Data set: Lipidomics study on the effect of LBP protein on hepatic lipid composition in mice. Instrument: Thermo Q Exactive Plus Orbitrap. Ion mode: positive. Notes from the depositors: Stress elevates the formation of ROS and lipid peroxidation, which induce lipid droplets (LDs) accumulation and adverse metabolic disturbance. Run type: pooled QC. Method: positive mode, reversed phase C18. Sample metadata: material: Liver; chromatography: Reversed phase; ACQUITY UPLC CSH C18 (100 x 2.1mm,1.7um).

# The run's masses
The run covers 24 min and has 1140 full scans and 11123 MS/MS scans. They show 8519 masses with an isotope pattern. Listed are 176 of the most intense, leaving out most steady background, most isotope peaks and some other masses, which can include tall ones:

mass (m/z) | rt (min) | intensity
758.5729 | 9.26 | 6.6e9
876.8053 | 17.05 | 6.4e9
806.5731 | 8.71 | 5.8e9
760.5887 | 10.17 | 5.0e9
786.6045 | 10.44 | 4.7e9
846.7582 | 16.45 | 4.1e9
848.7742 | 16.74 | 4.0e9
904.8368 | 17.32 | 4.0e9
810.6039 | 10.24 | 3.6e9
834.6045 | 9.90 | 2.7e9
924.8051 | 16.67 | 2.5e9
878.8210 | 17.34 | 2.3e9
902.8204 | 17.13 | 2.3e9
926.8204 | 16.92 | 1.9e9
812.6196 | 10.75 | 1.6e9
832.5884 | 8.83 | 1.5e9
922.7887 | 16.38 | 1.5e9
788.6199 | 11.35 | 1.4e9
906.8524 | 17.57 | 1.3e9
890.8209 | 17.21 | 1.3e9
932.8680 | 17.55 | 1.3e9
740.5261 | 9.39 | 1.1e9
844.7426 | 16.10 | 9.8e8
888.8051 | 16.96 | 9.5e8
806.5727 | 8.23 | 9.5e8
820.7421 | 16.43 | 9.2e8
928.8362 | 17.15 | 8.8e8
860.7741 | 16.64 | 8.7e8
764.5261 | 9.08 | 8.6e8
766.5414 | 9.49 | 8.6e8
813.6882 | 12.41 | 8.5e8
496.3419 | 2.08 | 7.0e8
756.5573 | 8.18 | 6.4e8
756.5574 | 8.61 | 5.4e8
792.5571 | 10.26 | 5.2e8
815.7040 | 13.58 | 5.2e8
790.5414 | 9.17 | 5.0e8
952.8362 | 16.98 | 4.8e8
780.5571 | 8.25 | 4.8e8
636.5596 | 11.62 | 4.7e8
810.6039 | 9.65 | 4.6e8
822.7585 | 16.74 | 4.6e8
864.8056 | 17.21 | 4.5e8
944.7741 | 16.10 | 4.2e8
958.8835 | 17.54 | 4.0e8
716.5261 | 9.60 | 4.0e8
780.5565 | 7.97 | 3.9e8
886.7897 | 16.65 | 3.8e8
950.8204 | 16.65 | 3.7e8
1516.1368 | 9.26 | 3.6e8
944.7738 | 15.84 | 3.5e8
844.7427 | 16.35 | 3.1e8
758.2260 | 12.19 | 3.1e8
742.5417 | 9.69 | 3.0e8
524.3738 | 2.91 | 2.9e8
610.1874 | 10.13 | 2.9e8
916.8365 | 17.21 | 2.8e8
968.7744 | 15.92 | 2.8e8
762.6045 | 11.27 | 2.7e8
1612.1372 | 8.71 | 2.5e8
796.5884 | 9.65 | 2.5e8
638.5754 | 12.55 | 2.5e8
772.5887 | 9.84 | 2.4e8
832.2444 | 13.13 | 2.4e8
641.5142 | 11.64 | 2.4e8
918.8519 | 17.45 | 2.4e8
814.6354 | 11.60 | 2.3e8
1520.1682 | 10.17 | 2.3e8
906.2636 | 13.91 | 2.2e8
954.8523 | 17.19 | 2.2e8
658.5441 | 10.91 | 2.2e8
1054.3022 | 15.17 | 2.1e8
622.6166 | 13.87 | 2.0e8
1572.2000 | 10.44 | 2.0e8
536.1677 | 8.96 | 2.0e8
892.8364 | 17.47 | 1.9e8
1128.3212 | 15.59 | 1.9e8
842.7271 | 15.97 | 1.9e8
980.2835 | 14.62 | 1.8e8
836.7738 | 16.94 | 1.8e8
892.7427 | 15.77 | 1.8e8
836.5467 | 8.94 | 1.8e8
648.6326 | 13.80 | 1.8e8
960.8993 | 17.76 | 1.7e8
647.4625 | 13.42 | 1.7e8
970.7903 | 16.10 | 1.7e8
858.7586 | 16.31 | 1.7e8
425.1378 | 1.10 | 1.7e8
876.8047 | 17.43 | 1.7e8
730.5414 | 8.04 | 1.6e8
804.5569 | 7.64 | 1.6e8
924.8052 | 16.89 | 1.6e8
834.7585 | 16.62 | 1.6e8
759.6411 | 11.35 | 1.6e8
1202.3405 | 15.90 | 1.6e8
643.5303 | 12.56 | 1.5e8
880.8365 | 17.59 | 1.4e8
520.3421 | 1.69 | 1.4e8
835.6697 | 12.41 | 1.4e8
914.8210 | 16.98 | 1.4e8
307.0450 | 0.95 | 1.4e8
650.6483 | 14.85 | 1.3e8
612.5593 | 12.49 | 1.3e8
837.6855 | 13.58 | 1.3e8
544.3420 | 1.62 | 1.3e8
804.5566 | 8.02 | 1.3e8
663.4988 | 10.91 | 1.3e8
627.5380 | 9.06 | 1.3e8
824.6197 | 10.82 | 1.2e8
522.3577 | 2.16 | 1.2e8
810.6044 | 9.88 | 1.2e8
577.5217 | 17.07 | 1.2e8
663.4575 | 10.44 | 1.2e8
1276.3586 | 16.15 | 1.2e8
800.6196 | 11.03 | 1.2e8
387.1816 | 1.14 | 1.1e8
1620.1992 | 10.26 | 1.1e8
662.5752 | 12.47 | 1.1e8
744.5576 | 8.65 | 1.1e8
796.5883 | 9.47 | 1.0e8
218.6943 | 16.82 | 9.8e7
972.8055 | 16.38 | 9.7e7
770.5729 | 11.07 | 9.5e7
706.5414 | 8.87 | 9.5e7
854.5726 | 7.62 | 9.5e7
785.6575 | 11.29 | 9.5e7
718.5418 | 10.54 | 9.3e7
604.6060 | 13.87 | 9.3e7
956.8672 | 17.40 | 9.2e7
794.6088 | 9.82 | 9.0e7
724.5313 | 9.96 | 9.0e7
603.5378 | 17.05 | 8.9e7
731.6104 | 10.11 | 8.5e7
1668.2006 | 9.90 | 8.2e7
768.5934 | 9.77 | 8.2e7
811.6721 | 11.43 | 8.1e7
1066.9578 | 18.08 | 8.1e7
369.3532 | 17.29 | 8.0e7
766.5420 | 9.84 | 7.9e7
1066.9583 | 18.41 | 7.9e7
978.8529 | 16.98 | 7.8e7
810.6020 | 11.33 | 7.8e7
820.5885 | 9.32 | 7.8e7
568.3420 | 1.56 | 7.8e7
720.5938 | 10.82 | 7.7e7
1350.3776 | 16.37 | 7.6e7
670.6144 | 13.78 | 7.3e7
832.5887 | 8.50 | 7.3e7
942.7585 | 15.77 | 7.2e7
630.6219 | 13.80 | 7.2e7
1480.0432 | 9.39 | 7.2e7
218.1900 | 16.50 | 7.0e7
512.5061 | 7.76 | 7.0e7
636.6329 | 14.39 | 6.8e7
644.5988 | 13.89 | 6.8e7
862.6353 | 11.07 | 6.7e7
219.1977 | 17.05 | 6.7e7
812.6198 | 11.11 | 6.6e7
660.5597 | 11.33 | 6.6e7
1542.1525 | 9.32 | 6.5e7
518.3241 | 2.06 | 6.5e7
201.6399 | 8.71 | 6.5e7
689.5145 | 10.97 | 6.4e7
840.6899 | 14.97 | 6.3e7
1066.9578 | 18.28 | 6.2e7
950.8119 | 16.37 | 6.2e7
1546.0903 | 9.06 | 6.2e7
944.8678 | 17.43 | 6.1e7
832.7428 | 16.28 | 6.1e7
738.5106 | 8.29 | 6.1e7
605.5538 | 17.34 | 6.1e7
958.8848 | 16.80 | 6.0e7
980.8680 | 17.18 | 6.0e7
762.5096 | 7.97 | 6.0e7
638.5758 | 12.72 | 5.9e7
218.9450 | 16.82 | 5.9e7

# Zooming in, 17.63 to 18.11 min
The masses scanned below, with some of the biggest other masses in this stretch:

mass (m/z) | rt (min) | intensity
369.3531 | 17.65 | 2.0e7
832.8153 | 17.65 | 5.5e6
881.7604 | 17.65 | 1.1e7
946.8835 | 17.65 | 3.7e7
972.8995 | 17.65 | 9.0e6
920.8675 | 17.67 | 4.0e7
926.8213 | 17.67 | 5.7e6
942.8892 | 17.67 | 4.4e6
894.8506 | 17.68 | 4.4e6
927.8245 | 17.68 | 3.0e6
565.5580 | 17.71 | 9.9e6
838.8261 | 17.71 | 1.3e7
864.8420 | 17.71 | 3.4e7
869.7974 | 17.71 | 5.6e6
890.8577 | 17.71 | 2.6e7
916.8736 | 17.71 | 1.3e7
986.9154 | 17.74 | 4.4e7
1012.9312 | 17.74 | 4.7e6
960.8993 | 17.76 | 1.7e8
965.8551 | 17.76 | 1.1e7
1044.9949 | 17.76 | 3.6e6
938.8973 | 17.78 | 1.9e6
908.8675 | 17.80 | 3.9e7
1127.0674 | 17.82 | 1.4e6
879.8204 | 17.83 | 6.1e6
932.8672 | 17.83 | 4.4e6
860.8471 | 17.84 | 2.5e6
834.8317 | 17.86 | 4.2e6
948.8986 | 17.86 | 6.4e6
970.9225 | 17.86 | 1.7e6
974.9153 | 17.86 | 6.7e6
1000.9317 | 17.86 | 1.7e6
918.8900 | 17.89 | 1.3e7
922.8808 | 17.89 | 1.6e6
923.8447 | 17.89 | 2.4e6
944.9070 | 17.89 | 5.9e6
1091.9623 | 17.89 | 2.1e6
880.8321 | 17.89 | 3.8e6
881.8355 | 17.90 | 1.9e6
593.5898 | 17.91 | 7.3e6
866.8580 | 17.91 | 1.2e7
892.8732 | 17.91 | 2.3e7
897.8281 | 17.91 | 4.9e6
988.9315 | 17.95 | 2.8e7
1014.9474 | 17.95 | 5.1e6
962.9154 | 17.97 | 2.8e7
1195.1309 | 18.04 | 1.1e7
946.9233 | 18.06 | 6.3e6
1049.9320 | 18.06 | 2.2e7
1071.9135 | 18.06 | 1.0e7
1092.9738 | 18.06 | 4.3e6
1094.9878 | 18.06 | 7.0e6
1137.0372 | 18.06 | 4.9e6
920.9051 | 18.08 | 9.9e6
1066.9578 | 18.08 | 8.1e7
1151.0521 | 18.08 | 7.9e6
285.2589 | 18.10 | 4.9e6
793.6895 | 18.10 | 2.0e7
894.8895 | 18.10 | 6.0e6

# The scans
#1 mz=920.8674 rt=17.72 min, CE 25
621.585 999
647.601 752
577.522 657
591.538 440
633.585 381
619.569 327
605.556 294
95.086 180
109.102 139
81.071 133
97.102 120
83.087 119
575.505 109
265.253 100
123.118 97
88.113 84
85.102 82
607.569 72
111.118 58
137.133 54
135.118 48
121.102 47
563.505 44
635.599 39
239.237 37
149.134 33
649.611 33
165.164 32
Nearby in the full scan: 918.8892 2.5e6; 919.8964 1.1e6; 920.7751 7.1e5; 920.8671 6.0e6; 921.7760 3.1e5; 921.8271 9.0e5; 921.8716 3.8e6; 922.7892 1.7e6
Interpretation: [M+NH4]+ of TG 55:1, C58H110O6 (rule-based lipid annotation).
Annotated peaks: 647.601 = C42H79O4+ | 633.585 = C41H77O4+ | 621.585 = C40H77O4+ | 619.569 = C40H75O4+ | 607.569 = C39H75O4+ | 605.556 = C39H73O4+ | 591.538 = C38H71O4+ | 577.522 = C37H69O4+ | 137.133 = C10H17+ | 135.118 = C10H15+ | 123.118 = C9H15+ | 121.102 = C9H13+ | 111.118 = C8H15+ | 109.102 = C8H13+ | 97.102 = C7H13+ | 95.086 = C7H11+ | 88.113 = C5H14N+ | 85.102 = C6H13+ | 83.087 = C6H11+ | 81.071 = C6H9+

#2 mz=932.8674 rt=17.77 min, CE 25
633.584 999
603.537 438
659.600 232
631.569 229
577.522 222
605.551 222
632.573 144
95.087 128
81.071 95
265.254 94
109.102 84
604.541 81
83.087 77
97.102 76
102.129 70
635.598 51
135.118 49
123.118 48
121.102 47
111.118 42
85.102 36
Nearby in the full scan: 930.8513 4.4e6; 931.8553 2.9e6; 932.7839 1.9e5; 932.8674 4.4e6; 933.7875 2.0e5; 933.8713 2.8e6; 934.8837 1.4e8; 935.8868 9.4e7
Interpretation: triacylglycerol; TG 56:2; C59H110O6; [M+NH4]+. Sum composition; the individual chains are not resolved.
Annotated peaks: 659.600 = C43H79O4+ | 631.569 = C41H75O4+ | 603.537 = C39H71O4+ | 577.522 = C37H69O4+ | 135.118 = C10H15+ | 123.118 = C9H15+ | 121.102 = C9H13+ | 111.118 = C8H15+ | 109.102 = C8H13+ | 102.129 = C6H16N+ | 97.102 = C7H13+ | 95.087 = C7H11+ | 83.087 = C6H11+ | 81.071 = C6H9+

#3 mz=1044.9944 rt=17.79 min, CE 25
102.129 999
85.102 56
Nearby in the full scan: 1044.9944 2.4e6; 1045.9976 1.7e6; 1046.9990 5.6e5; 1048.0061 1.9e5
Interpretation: Ion formula probably C67H130NO6+. (p = 0.72).
Annotated peaks: 85.102 = C6H13+

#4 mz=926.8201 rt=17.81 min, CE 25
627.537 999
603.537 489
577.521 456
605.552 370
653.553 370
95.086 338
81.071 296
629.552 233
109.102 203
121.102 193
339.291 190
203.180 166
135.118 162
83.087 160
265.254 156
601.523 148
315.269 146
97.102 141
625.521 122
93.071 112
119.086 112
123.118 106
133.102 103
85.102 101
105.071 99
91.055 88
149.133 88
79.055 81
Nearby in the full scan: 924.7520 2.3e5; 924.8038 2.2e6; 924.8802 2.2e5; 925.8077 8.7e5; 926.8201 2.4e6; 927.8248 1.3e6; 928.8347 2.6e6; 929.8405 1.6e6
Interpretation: Lipid: TG 56:5 (C59H104O6, [M+NH4]+).
Annotated peaks: 601.523 = C39H69O4+ | 339.291 = C21H39O3+ | 265.254 = C18H33O+ | 203.180 = C15H23+ | 149.133 = C11H17+ | 135.118 = C10H15+ | 133.102 = C10H13+ | 123.118 = C9H15+ | 121.102 = C9H13+ | 119.086 = C9H11+ | 109.102 = C8H13+ | 105.071 = C8H9+ | 97.102 = C7H13+ | 95.086 = C7H11+ | 93.071 = C7H9+ | 91.055 = C7H7+ | 85.102 = C6H13+ | 83.087 = C6H11+ | 81.071 = C6H9+ | 79.055 = C6H7+

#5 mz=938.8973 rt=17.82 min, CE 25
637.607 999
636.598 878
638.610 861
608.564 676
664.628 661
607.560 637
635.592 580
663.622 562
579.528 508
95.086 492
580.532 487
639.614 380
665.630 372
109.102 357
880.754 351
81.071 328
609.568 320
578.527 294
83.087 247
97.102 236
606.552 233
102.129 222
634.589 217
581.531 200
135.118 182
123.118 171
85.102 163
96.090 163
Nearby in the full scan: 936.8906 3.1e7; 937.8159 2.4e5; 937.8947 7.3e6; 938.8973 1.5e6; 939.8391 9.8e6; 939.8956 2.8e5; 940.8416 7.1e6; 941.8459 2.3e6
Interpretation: Small ions: 135.118 C10H15+, 123.118 C9H15+, 109.102 C8H13+, 102.129 C6H16N+, 97.102 C7H13+, 95.086 C7H11+, 85.102 C6H13+, 83.087 C6H11+, 81.071 C6H9+.

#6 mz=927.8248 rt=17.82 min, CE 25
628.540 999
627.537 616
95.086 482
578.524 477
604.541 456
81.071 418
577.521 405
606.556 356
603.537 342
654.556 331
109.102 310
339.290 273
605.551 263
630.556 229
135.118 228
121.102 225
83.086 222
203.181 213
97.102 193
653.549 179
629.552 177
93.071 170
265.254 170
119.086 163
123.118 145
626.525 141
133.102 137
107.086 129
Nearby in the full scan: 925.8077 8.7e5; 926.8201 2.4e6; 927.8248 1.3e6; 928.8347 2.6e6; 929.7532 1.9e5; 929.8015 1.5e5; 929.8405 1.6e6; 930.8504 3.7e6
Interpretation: Composition C59H108NO6+; not identified further. The selected precursor is its M+1 isotope peak.

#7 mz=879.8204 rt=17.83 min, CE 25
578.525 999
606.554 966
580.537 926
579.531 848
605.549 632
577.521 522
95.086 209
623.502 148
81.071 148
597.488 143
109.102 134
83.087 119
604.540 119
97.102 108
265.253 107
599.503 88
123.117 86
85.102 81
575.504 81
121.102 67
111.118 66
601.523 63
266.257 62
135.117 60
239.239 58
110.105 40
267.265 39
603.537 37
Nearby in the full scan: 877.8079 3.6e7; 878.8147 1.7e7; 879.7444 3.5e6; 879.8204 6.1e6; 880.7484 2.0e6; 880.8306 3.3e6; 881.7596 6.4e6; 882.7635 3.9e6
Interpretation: Composition C55H108NO6+; not identified further. The selected precursor is its M+1 isotope peak.

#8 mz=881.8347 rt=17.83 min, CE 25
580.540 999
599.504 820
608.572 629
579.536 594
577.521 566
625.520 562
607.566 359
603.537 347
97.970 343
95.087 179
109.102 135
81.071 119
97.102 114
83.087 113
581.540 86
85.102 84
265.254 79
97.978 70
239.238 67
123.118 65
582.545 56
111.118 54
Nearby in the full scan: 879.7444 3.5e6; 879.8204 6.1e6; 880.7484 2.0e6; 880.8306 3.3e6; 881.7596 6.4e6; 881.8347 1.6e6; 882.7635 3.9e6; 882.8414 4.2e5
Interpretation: Composition C54H109N2O6+; not identified further. Another ion of the same compound would help confirm this. The spectrum may be mixed.

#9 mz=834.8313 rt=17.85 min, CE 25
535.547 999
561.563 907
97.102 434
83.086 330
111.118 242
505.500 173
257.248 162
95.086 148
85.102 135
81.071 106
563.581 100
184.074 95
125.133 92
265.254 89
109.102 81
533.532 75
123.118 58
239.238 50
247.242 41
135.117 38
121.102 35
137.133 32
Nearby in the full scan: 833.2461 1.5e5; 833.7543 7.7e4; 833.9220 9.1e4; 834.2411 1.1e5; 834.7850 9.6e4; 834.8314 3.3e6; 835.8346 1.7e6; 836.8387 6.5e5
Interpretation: C54H108NO4+; most likely C54H104O4 as [M+NH4]+. No structure assigned. (p = 0.74).
Annotated peaks: 563.581 = C38H75O2+ | 561.563 = C38H73O2+ | 533.532 = C36H69O2+ | 125.133 = C9H17+ | 123.118 = C9H15+ | 111.118 = C8H15+ | 109.102 = C8H13+ | 97.102 = C7H13+ | 95.086 = C7H11+ | 85.102 = C6H13+ | 83.086 = C6H11+ | 81.071 = C6H9+

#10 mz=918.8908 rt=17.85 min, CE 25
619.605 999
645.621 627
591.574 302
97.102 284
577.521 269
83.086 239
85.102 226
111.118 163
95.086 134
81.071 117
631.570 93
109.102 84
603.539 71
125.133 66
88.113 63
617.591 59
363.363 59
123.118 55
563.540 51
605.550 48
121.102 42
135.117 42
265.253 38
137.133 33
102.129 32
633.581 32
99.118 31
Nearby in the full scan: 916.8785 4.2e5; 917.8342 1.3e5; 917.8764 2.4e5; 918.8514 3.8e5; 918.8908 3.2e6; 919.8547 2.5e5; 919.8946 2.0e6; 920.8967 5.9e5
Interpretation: Composition C59H116NO5+; not identified further. (p = 0.94). Class: Glycerolipids.
Annotated peaks: 645.621 = C43H81O3+ | 619.605 = C41H79O3+ | 617.591 = C41H77O3+ | 591.574 = C39H75O3+ | 135.117 = C10H15+ | 125.133 = C9H17+ | 123.118 = C9H15+ | 121.102 = C9H13+ | 111.118 = C8H15+ | 109.102 = C8H13+ | 97.102 = C7H13+ | 95.086 = C7H11+ | 85.102 = C6H13+ | 83.086 = C6H11+ | 81.071 = C6H9+

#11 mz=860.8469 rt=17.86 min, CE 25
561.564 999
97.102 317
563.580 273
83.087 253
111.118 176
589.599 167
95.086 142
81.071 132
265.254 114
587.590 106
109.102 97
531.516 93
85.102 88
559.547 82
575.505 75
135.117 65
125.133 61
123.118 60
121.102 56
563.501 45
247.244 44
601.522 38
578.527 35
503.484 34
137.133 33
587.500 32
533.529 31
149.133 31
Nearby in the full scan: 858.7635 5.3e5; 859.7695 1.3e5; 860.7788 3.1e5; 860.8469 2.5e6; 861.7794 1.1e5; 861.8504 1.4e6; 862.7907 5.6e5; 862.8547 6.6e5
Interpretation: Formula only (level 4): C56H106O4, [M+NH4]+.
Annotated peaks: 589.599 = C40H77O2+ | 563.580 = C38H75O2+ | 561.564 = C38H73O2+ | 531.516 = C36H67O2+ | 247.244 = C18H31+ | 135.117 = C10H15+ | 125.133 = C9H17+ | 123.118 = C9H15+ | 121.102 = C9H13+ | 111.118 = C8H15+ | 109.102 = C8H13+ | 97.102 = C7H13+ | 95.086 = C7H11+ | 85.102 = C6H13+ | 83.087 = C6H11+ | 81.071 = C6H9+

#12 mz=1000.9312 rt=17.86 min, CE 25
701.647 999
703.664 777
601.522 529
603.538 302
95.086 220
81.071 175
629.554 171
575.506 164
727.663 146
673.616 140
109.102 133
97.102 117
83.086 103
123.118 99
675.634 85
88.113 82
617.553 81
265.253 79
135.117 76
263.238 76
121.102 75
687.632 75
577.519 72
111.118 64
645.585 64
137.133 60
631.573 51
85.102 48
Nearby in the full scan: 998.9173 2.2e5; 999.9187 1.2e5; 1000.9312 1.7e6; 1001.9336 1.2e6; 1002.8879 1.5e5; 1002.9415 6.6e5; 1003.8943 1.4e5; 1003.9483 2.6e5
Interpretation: Lipid: TG 61:3 (C64H118O6, [M+NH4]+).
Annotated peaks: 703.664 = C46H87O4+ | 701.647 = C46H85O4+ | 687.632 = C45H83O4+ | 675.634 = C44H83O4+ | 673.616 = C44H81O4+ | 645.585 = C42H77O4+ | 631.573 = C41H75O4+ | 629.554 = C41H73O4+ | 603.538 = C39H71O4+ | 601.522 = C39H69O4+ | 575.506 = C37H67O4+ | 137.133 = C10H17+ | 135.117 = C10H15+ | 123.118 = C9H15+ | 121.102 = C9H13+ | 111.118 = C8H15+ | 109.102 = C8H13+ | 97.102 = C7H13+ | 95.086 = C7H11+ | 88.113 = C5H14N+ | 85.102 = C6H13+ | 83.086 = C6H11+ | 81.071 = C6H9+

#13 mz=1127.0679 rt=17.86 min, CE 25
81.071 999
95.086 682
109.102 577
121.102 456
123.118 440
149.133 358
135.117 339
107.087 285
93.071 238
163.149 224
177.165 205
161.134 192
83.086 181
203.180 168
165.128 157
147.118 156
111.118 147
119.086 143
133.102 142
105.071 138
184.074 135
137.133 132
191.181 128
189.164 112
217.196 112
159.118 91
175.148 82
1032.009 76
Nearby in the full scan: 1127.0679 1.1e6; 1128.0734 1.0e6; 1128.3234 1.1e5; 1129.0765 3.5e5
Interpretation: Ion formula probably C80H136NO+. (p = 0.62).
Annotated peaks: 217.196 = C16H25+ | 203.180 = C15H23+ | 191.181 = C14H23+ | 177.165 = C13H21+ | 165.128 = C11H17O+ | 163.149 = C12H19+ | 161.134 = C12H17+ | 159.118 = C12H15+ | 149.133 = C11H17+ | 147.118 = C11H15+ | 137.133 = C10H17+ | 135.117 = C10H15+ | 133.102 = C10H13+ | 123.118 = C9H15+ | 121.102 = C9H13+ | 119.086 = C9H11+ | 111.118 = C8H15+ | 109.102 = C8H13+ | 107.087 = C8H11+ | 105.071 = C8H9+ | 95.086 = C7H11+ | 93.071 = C7H9+ | 83.086 = C6H11+ | 81.071 = C6H9+
Chance of each structure for C80H132O [M+NH4]+: Dolichol-16, CC(C)=CCCC(C)=CCCC(C)=CCCC(C)=CCCC(C)=CCCC(C)=CCCC(C)=CCCC(C)=CCCC(C)=CCCC(C)=CCCC(C)=CCCC(C)=CCCC(C)=CCCC(C)=CCCC(C)=CCCC(C)CCO 29% | something else 71%

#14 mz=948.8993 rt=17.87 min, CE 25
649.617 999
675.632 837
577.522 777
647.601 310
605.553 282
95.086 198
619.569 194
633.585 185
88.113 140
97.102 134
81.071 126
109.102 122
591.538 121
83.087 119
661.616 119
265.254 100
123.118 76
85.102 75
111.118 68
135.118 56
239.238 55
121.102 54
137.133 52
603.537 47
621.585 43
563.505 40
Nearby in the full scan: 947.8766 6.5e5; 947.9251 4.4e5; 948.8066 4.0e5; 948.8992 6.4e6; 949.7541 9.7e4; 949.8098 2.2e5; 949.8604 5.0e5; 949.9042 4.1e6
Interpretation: Composition C60H118NO6+; not identified further. (p = 0.99).
Annotated peaks: 675.632 = C44H83O4+ | 649.617 = C42H81O4+ | 647.601 = C42H79O4+ | 633.585 = C41H77O4+ | 621.585 = C40H77O4+ | 619.569 = C40H75O4+ | 605.553 = C39H73O4+ | 591.538 = C38H71O4+ | 577.522 = C37H69O4+ | 137.133 = C10H17+ | 135.118 = C10H15+ | 123.118 = C9H15+ | 121.102 = C9H13+ | 111.118 = C8H15+ | 109.102 = C8H13+ | 97.102 = C7H13+ | 95.086 = C7H11+ | 85.102 = C6H13+ | 83.087 = C6H11+ | 81.071 = C6H9+

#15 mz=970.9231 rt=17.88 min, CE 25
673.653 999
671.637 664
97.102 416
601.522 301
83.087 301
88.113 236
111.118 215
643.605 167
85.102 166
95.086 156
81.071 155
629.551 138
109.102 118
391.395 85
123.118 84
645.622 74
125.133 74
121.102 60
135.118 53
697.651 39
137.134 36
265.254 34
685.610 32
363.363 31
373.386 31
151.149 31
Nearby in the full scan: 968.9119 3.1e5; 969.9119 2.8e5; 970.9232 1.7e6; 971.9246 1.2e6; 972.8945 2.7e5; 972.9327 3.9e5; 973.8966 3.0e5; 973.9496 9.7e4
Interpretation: Ion formula probably C63H120NO5+. Another ion of the same compound would help confirm this. (p = 0.65).
Annotated peaks: 673.653 = C45H85O3+ | 671.637 = C45H83O3+ | 645.622 = C43H81O3+ | 601.522 = C39H69O4+ | 135.118 = C10H15+ | 125.133 = C9H17+ | 123.118 = C9H15+ | 121.102 = C9H13+ | 111.118 = C8H15+ | 109.102 = C8H13+ | 97.102 = C7H13+ | 95.086 = C7H11+ | 88.113 = C5H14N+ | 85.102 = C6H13+ | 83.087 = C6H11+ | 81.071 = C6H9+

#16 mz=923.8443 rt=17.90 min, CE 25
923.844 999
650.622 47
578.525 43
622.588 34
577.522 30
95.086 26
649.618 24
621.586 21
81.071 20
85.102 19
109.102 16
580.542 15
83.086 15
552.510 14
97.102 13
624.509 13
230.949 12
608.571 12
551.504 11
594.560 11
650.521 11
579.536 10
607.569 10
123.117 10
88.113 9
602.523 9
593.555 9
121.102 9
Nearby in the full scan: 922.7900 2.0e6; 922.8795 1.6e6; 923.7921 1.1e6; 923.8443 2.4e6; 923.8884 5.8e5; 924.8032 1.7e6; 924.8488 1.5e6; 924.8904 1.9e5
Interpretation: Composition C59H112NaO5+; not identified further. (p = 0.92). Class: Glycerolipids. Another ion of the same compound would help confirm this.
Annotated peaks: 923.844 = C59H112NaO5+ (precursor) | 579.536 = C35H72NaO4+ | 551.504 = C33H68NaO4+ | 123.117 = C9H15+ | 121.102 = C9H13+ | 109.102 = C8H13+ | 97.102 = C7H13+ | 95.086 = C7H11+ | 85.102 = C6H13+ | 83.086 = C6H11+ | 81.071 = C6H9+

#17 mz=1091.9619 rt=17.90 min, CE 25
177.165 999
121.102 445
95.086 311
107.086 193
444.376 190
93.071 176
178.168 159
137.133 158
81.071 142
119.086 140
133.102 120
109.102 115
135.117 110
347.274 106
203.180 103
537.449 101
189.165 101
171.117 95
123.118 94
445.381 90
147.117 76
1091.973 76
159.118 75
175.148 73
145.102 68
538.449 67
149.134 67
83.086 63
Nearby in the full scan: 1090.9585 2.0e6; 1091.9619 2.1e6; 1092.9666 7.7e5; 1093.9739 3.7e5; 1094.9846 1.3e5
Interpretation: Small ions: 159.118 C12H15+, 149.134 C11H17+, 145.102 C11H13+, 137.133 C10H17+, 135.117 C10H15+, 133.102 C10H13+, 123.118 C9H15+, 121.102 C9H13+, 119.086 C9H11+, 109.102 C8H13+, 107.086 C8H11+, 95.086 C7H11+, 93.071 C7H9+, 83.086 C6H11+, 81.071 C6H9+.

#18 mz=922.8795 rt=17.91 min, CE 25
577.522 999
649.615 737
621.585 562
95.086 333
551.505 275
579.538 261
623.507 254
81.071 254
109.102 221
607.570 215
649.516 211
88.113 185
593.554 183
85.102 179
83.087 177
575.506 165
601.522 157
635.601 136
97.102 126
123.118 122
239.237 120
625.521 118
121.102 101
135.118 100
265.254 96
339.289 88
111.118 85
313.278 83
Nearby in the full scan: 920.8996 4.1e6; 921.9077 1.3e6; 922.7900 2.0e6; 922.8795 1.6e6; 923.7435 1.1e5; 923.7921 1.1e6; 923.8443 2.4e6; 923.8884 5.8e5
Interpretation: Composition C58H116NO6+; not identified further. (p = 0.97) Class: Glycerolipids. This scan alone may not settle the call. The spectrum may be mixed.
Annotated peaks: 635.601 = C41H79O4+ | 621.585 = C40H77O4+ | 607.570 = C39H75O4+ | 593.554 = C38H73O4+ | 579.538 = C37H71O4+ | 313.278 = C19H37O3+ | 265.254 = C18H33O+ | 135.118 = C10H15+ | 123.118 = C9H15+ | 121.102 = C9H13+ | 111.118 = C8H15+ | 109.102 = C8H13+ | 97.102 = C7H13+ | 95.086 = C7H11+ | 85.102 = C6H13+ | 83.087 = C6H11+ | 81.071 = C6H9+

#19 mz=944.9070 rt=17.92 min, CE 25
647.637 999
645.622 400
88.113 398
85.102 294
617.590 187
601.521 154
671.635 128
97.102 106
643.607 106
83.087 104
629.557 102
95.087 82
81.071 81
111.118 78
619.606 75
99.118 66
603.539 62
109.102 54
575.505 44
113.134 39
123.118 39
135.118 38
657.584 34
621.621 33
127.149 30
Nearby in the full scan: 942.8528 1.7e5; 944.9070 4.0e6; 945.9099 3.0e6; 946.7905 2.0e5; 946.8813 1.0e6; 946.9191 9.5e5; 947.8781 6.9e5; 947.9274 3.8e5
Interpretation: Ion formula probably C61H118NO5+. (p = 0.87).
Annotated peaks: 647.637 = C43H83O3+ | 645.622 = C43H81O3+ | 643.607 = C43H79O3+ | 619.606 = C41H79O3+ | 617.590 = C41H77O3+ | 603.539 = C39H71O4+ | 111.118 = C8H15+ | 109.102 = C8H13+ | 99.118 = C7H15+ | 97.102 = C7H13+ | 95.087 = C7H11+ | 85.102 = C6H13+ | 83.087 = C6H11+ | 81.071 = C6H9+

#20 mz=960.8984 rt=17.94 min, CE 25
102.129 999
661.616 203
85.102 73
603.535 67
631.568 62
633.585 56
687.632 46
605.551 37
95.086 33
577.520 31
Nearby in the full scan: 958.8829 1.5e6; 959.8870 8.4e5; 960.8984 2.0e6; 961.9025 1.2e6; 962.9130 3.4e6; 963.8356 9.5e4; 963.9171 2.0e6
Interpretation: Composition C61H118NO6+; not identified further. (p = 0.96). Class: Glycerolipids.
Annotated peaks: 687.632 = C45H83O4+ | 633.585 = C41H77O4+ | 85.102 = C6H13+

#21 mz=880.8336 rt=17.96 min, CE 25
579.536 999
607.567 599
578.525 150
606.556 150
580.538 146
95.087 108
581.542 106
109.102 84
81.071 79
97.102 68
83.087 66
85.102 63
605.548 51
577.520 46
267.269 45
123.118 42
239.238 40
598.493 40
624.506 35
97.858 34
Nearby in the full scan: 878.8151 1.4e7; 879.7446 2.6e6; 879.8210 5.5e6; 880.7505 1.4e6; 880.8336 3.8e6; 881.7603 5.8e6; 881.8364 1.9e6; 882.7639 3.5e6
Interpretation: Lipid: TG 52:0 (C55H106O6, [M+NH4]+).
Annotated peaks: 123.118 = C9H15+ | 109.102 = C8H13+ | 97.102 = C7H13+ | 95.087 = C7H11+ | 85.102 = C6H13+ | 83.087 = C6H11+ | 81.071 = C6H9+

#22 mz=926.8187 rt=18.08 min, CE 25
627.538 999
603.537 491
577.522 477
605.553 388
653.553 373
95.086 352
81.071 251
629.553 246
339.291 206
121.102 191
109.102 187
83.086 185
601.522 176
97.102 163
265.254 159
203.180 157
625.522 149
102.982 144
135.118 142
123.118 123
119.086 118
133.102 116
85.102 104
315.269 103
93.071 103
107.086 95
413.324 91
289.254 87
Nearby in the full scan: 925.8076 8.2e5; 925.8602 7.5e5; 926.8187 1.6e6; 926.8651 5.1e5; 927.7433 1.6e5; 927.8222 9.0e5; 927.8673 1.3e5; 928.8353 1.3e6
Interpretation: Ion formula probably C59H108NO6+.
Annotated peaks: 627.538 = C41H71O4+ | 625.522 = C41H69O4+ | 601.522 = C39H69O4+ | 577.522 = C37H69O4+ | 413.324 = C31H41+ | 265.254 = C18H33O+ | 203.180 = C15H23+ | 135.118 = C10H15+ | 133.102 = C10H13+ | 123.118 = C9H15+ | 121.102 = C9H13+ | 119.086 = C9H11+ | 109.102 = C8H13+ | 107.086 = C8H11+ | 97.102 = C7H13+ | 95.086 = C7H11+ | 93.071 = C7H9+ | 85.102 = C6H13+ | 83.086 = C6H11+ | 81.071 = C6H9+

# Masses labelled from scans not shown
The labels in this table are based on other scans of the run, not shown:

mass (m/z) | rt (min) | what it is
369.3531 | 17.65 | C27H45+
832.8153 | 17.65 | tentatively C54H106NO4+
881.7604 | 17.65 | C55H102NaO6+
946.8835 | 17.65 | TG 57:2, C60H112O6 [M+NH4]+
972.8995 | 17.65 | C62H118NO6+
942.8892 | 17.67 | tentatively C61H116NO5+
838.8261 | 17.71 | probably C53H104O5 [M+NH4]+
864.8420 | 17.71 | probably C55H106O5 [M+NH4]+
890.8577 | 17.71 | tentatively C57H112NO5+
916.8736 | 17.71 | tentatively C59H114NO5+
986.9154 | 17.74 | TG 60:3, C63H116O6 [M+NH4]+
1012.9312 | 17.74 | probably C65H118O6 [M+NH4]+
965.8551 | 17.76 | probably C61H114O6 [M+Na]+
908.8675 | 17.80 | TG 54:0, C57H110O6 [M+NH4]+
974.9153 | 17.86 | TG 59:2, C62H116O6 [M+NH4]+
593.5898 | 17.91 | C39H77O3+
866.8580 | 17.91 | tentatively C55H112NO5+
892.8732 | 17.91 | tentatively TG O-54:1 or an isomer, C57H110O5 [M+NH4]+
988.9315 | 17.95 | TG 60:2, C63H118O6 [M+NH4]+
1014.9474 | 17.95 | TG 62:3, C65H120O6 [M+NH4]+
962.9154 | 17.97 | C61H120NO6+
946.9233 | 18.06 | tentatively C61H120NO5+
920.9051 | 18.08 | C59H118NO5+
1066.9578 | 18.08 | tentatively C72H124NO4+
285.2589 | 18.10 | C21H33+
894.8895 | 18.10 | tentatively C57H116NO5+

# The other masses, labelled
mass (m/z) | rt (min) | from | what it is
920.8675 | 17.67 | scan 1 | TG 55:1, C58H110O6 [M+NH4]+
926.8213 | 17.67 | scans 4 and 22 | TG 56:5, C59H104O6 [M+NH4]+
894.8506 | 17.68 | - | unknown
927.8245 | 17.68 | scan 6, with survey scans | probably an isotope peak of 926.8213
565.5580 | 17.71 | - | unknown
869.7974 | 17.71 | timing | probably [M+Na]+ of the molecule that gives 864.8420 (C55H106O5)
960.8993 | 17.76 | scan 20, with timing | probably [M+NH4]+ of the molecule that gives 965.8551 (C61H114O6)
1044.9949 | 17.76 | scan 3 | tentatively C67H130NO6+
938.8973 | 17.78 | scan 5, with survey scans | probably an isotope peak of 934.8834
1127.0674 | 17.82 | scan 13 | tentatively C80H136NO+
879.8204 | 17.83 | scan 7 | perhaps an isotope peak of C55H108NO6+
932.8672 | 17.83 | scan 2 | TG 56:2, C59H110O6 [M+NH4]+
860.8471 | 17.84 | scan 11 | probably C56H106O4 [M+NH4]+
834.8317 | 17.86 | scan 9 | probably C54H104O4 [M+NH4]+
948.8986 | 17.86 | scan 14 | C60H118NO6+
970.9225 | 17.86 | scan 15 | tentatively C63H120NO5+
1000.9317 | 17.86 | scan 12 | TG 61:3, C64H118O6 [M+NH4]+
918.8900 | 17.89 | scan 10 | C59H116NO5+
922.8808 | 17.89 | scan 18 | probably C58H116NO6+ (the spectrum may be mixed)
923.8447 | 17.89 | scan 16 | probably C59H112NaO5+
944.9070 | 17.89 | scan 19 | tentatively C61H118NO5+
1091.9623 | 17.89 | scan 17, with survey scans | probably an isotope peak of 1090.9591
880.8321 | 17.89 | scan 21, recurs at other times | TG 52:0, C55H106O6 [M+NH4]+ (perhaps background, or a peak's tail)
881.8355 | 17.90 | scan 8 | probably C54H109N2O6+ (the spectrum may be mixed)
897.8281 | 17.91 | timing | probably [M+Na]+ of the molecule that gives 892.8732 (tentatively TG O-54:1 or an isomer)
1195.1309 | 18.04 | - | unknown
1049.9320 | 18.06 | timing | probably [M+H]+ of the molecule that gives 1066.9578 (tentatively C72H120O4)
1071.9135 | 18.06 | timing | probably [M+Na]+ of the molecule that gives 1066.9578 (tentatively C72H120O4)
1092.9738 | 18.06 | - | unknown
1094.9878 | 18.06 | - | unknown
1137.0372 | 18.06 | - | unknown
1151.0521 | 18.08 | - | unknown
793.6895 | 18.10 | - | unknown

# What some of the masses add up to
- At 17.71 min, 2 masses probably come from one molecule, C55H106O5: 864.8420 [M+NH4]+ and 869.7974 [M+Na]+.
- At 17.76 min, 2 masses probably come from one molecule, C61H114O6: 965.8551 [M+Na]+ and 960.8993 [M+NH4]+.
- At 17.91 min, 2 masses probably come from one molecule, tentatively TG O-54:1 or an isomer (C57H110O5): 892.8732 [M+NH4]+ and 897.8281 [M+Na]+.
- At 18.08 min, 3 masses probably come from one molecule, C72H120O4: 1066.9578 [M+NH4]+, 1049.9320 [M+H]+ and 1071.9135 [M+Na]+.